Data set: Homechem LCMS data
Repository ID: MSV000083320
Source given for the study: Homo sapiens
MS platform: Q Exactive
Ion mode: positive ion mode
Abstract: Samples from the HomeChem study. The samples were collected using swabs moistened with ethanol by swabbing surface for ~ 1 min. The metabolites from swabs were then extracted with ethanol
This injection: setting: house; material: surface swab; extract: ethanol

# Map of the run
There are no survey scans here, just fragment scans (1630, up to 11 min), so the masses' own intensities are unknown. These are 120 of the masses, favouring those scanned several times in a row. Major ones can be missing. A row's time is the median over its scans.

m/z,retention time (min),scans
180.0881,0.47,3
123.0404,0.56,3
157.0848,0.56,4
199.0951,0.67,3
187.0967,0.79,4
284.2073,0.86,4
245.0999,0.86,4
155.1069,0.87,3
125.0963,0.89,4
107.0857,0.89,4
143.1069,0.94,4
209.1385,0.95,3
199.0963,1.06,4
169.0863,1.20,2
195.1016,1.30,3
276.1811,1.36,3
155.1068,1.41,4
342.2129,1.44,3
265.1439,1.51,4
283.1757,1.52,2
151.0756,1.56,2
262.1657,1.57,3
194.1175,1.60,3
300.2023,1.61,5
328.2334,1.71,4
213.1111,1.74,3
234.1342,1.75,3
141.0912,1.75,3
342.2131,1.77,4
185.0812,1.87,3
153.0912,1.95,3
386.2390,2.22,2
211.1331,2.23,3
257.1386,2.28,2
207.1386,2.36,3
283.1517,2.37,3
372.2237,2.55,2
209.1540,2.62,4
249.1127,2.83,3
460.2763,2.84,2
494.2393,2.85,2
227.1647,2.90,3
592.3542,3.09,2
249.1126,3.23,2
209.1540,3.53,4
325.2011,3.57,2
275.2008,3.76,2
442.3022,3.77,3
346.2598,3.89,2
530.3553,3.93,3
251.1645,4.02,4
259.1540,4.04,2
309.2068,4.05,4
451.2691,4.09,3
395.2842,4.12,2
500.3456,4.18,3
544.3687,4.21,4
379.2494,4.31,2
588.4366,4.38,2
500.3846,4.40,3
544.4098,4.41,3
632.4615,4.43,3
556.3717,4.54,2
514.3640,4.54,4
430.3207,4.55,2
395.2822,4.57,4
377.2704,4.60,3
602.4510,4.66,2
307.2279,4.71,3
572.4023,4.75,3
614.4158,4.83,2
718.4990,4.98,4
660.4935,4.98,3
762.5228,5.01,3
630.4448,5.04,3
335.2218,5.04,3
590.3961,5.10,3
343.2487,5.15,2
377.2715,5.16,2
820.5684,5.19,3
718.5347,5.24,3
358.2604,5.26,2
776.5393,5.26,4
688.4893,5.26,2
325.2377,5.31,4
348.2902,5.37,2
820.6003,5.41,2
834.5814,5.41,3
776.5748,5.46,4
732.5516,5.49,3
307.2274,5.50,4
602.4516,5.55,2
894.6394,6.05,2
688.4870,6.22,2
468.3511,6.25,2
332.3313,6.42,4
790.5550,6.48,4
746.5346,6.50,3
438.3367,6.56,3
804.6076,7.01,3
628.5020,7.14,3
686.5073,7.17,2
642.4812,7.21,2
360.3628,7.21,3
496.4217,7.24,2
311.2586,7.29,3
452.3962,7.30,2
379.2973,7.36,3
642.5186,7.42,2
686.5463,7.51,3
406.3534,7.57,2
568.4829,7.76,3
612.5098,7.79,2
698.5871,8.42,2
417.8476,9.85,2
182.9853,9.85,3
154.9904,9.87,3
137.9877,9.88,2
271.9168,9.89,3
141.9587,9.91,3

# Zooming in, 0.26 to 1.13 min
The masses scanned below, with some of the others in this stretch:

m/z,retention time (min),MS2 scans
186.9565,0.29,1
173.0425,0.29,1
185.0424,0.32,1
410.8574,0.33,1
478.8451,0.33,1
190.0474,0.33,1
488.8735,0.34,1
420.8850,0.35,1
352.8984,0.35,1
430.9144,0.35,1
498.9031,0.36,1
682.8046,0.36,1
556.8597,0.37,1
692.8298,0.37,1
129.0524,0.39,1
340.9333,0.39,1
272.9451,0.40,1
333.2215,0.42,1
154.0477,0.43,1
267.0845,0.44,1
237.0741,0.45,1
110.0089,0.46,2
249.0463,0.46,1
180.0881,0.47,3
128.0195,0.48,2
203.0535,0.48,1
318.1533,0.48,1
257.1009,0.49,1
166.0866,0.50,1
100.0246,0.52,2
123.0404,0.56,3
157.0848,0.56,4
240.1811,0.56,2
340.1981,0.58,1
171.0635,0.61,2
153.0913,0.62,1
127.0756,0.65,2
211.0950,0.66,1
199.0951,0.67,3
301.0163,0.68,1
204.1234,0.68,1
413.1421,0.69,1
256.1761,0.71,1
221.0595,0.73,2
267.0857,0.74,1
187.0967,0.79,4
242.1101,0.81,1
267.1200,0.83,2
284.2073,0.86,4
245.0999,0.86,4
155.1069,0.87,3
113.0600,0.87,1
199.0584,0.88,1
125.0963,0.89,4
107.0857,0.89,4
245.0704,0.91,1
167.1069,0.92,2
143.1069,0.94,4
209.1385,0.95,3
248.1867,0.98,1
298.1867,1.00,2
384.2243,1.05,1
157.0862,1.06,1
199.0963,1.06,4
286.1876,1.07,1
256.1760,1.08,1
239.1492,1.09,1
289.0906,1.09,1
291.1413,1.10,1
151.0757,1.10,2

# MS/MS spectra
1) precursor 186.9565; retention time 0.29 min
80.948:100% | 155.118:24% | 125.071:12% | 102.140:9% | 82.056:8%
No confident match or formula.

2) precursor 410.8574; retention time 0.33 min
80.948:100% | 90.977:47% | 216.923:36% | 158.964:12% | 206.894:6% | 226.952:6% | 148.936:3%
Likely inorganic or metal-containing ion. Confidence 0.80.

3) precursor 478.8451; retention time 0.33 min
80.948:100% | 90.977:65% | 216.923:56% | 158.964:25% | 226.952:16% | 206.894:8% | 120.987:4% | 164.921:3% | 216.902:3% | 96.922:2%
Likely inorganic or metal-containing ion. Confidence 0.80.

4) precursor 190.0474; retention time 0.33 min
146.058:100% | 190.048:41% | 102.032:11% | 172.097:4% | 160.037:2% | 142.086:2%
Tentative composition C8H9NNaO3+. This ion alone may not settle the call. Confidence 0.77.
Peaks:
  102.032: C5H5NNa+
  146.058: C7H9NNaO+
  190.048: precursor

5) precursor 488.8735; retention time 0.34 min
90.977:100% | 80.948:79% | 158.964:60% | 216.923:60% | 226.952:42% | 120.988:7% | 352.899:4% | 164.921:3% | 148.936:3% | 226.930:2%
Likely inorganic or metal-containing ion. Confidence 0.80.

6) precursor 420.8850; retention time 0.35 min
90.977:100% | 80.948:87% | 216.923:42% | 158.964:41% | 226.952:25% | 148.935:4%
Likely inorganic or metal-containing ion. Confidence 0.80.

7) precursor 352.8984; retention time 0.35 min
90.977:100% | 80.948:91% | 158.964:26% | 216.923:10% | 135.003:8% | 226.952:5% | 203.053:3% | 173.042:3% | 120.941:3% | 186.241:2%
Likely inorganic or metal-containing ion. Confidence 0.80.

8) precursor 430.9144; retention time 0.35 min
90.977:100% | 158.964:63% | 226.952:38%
Likely salt cluster ion. Confidence 0.84.

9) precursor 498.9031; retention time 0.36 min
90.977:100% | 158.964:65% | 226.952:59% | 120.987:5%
Likely salt cluster ion. Confidence 0.96.

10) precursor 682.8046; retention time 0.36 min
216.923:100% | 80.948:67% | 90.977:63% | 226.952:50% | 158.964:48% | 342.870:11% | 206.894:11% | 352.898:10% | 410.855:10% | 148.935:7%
Likely inorganic or metal-containing ion. Confidence 0.80.

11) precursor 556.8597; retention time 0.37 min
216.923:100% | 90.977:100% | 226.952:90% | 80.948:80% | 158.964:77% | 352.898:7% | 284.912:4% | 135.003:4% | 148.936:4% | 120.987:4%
Likely inorganic or metal-containing ion. Confidence 0.80.

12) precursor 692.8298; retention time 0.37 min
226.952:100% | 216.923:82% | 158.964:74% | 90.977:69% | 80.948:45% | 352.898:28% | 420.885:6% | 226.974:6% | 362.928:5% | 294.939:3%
Likely inorganic or metal-containing ion. Confidence 0.80.

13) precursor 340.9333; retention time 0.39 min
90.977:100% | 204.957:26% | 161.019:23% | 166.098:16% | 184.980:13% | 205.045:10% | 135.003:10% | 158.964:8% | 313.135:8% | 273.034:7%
Likely inorganic or metal-containing ion. Confidence 0.65.

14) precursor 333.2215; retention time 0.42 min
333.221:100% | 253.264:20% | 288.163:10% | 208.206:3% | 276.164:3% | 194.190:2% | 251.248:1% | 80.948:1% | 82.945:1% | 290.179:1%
Losses from the precursor: C2H7N to 288.163, SO3 to 253.264. Formula candidates: C16H33N2O3S+ 0.34.

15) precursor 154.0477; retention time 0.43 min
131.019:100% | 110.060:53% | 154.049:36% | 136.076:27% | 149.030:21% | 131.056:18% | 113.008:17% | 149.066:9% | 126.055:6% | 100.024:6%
No annotation.

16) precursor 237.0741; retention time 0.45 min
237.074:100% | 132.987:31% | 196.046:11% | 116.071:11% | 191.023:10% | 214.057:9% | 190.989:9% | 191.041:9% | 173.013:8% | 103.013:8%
Tentative composition C10H14NaO5+. This ion alone may not settle the call.

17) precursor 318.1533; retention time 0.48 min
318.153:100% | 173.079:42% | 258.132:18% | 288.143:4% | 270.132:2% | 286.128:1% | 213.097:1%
Losses from the precursor: CH2O to 288.143, C2H4O2 to 258.132. Formula candidates: C12H25NNaO7+ 0.17.

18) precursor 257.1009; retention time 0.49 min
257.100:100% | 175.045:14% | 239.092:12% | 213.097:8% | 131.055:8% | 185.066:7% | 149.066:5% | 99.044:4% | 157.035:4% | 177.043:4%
Small ions: 99.044 C5H7O2+.

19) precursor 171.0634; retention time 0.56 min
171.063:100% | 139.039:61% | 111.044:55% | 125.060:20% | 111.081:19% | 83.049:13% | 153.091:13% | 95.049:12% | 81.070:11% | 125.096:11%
Tentative composition C6H12NaO4+. This spectrum alone may not be enough to confirm it.

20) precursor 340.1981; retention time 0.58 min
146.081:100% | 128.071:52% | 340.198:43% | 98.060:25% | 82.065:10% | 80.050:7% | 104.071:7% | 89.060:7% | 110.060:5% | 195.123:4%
C14H30NO8+; most likely C14H29NO8 as [M+H]+. No structure assigned. Confidence 0.96.
Peaks:
  80.050: C5H6N+
  82.065: C5H8N+
  89.060: C4H9O2+
  98.060: C5H8NO+
  104.071: C4H10NO2+
  110.060: C6H8NO+
  128.071: C6H10NO2+
  146.081: C6H12NO3+
  195.123: C8H19O5+
  340.198: precursor

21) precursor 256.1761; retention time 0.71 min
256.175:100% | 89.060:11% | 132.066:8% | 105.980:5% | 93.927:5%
The ion is C10H26NO6+. This ion alone may not settle the call. Confidence 0.91.
Peaks:
  89.060: C4H9O2+
  256.175: precursor

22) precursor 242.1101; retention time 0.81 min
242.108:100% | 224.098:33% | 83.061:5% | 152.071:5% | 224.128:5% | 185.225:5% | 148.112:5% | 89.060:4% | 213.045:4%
Small ions: 89.060 C4H9O2+, 83.061 C4H7N2+.

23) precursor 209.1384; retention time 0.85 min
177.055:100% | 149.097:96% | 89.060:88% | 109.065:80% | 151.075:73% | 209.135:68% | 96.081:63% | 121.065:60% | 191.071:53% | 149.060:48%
The ion is C9H21O5+.

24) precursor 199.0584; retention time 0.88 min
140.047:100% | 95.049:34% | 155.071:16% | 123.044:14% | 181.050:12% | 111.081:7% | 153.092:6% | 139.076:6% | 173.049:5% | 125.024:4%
Tentative composition C7H12NaO5+. This spectrum alone may not be enough to confirm it. Confidence 0.60.
Peaks:
  95.049: C6H7O+
  123.044: C7H7O2+
  125.024: C6H5O3+
  140.047: C7H8O3+•

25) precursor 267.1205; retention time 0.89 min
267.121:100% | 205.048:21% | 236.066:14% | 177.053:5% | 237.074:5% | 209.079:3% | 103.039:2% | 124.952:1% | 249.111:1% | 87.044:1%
Tentative composition C12H20NaO5+. A better scan would help confirm this. Confidence 0.76.
Peaks:
  87.044: C4H7O2+
  103.039: C4H7O3+
  177.053: C8H10NaO3+
  209.079: C9H14NaO4+
  237.074: C10H14NaO5+
  267.121: precursor

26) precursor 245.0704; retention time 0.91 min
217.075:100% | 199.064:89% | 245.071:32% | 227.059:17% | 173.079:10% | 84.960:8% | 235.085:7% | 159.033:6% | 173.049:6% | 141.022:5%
Likely metal adduct ion. Confidence 0.85.

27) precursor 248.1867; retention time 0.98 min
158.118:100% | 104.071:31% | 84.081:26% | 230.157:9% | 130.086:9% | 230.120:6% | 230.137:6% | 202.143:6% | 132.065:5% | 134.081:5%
The ion is C12H26NO4+. Confidence 0.99.
Peaks:
  84.081: C5H10N+
  104.071: C4H10NO2+
  130.086: C6H12NO2+
  134.081: C5H12NO3+
  158.118: C8H16NO2+
  202.143: C10H20NO3+

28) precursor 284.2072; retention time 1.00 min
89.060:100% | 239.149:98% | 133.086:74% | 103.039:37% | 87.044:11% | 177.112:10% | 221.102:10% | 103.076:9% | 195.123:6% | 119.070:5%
C12H30NO6+; most likely C12H26O6 as [M+NH4]+. No structure assigned. Confidence 0.89.
Peaks:
  87.044: C4H7O2+
  89.060: C4H9O2+
  103.039: C4H7O3+
  103.076: C5H11O2+
  119.070: C5H11O3+
  195.123: C8H19O5+
  239.149: C10H23O6+

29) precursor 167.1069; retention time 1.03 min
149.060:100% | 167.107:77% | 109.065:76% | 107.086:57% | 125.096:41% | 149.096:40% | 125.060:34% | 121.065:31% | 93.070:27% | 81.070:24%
C10H15O2+; most likely C10H14O2 as [M+H]+. No structure assigned. Confidence 0.84.
Peaks:
  81.070: C6H9+
  93.070: C7H9+
  107.086: C8H11+
  109.065: C7H9O+
  121.065: C8H9O+
  125.060: C7H9O2+
  125.096: C8H13O+
  149.096: C10H13O+
  167.107: precursor

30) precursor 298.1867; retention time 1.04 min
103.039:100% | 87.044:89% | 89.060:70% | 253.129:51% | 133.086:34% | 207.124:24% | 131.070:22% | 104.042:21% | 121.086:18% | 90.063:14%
C12H28NO7+; most likely C12H24O7 as [M+NH4]+. No structure assigned. Confidence 0.94.
Possible structures for C12H24O7 [M+NH4]+ (probability):
  48% CCOC(=O)COCCOCCOCCOCCO
  52% none of these
Peaks:
  87.044: C4H7O2+
  89.060: C4H9O2+
  103.039: C4H7O3+
  121.086: C5H13O3+
  131.070: C6H11O3+
  207.124: C9H19O5+
  253.129: C10H21O7+

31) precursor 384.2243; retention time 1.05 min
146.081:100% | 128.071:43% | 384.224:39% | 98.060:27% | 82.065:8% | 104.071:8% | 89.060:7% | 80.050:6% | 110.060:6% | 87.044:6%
Formula candidates: C16H34NO9+ 0.80. Assuming C16H34NO9+: assigned product ions: 146.081 C6H12NO3+, 128.071 C6H10NO2+, 110.060 C6H8NO+, 104.071 C4H10NO2+, 98.060 C5H8NO+, 89.060 C4H9O2+, 87.044 C4H7O2+, 82.065 C5H8N+, 80.050 C5H6N+.

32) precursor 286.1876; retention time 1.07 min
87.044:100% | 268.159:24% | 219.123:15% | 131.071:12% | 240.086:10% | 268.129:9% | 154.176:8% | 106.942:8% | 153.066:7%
Small ions: 153.066 C7H9N2O2+. Formula candidates: C12H24N5O3+ 0.11.

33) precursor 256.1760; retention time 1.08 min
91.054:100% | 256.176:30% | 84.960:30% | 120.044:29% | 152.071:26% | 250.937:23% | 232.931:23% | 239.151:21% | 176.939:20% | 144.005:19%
The ion is C10H26NO6+. A better scan would help confirm this.

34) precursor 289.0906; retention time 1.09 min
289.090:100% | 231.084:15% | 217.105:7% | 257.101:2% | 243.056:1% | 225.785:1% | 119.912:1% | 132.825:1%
Formula candidates: C16H17O3S+ 0.11.

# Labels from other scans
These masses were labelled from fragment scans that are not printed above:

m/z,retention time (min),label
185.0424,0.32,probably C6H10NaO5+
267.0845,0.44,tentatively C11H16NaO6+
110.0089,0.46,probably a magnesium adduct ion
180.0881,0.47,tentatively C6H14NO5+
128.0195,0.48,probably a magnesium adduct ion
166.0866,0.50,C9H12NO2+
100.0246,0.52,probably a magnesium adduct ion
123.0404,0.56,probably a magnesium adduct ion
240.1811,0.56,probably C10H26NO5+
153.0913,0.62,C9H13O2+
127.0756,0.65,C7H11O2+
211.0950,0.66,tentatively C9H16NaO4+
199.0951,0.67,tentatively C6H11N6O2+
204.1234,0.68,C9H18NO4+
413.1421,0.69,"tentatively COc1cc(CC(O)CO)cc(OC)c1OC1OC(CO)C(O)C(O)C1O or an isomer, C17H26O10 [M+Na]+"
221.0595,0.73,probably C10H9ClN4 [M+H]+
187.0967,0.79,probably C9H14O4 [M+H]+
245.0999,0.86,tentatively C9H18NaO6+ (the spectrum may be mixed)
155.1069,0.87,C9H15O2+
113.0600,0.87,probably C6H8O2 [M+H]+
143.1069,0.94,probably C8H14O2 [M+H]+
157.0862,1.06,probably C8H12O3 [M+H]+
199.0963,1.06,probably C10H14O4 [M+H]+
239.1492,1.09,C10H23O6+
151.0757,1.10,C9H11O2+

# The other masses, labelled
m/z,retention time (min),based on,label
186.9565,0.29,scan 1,unknown
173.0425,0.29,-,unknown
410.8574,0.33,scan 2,probably an inorganic or metal-containing ion
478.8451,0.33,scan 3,probably an inorganic or metal-containing ion
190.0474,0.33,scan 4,tentatively C8H9NNaO3+
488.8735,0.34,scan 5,probably an inorganic or metal-containing ion
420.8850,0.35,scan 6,probably an inorganic or metal-containing ion
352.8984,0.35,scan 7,probably an inorganic or metal-containing ion
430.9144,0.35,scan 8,probably a salt cluster ion
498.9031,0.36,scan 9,probably a salt cluster ion
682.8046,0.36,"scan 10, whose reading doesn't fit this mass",unknown
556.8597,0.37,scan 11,probably an inorganic or metal-containing ion
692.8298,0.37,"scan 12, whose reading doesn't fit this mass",unknown
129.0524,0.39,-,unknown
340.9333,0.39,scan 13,probably an inorganic or metal-containing ion
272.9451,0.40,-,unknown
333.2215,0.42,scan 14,unknown
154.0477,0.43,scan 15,unknown
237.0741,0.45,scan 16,tentatively C10H14NaO5+
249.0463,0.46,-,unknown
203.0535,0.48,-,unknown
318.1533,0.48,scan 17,unknown
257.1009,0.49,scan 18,unknown
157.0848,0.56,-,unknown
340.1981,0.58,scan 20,probably C14H29NO8 [M+H]+
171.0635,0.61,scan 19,tentatively C6H12NaO4+
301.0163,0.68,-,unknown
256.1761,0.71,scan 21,probably C10H26NO6+
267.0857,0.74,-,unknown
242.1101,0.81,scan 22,unknown
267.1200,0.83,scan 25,tentatively C12H20NaO5+
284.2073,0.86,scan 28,probably C12H26O6 [M+NH4]+
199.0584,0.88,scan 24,tentatively C7H12NaO5+
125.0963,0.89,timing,probably [M+H-H2O]+ of the molecule that gives 143.1069 (C8H14O2)
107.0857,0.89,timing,probably [M+H-2H2O]+ of the molecule that gives 143.1069 (C8H14O2)
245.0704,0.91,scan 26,probably a metal adduct ion
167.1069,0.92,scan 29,probably C10H14O2 [M+H]+
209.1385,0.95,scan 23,probably C9H21O5+
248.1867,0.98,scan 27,C12H26NO4+
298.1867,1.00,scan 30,probably C12H24O7 [M+NH4]+
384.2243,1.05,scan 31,unknown
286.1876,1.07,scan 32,unknown
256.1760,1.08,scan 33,probably C10H26NO6+
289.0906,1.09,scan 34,unknown
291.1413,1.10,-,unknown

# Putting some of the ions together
- At 0.94 min, 3 masses probably come from one molecule, C8H14O2: 143.1069 [M+H]+, 125.0963 [M+H-H2O]+ and 107.0857 [M+H-2H2O]+.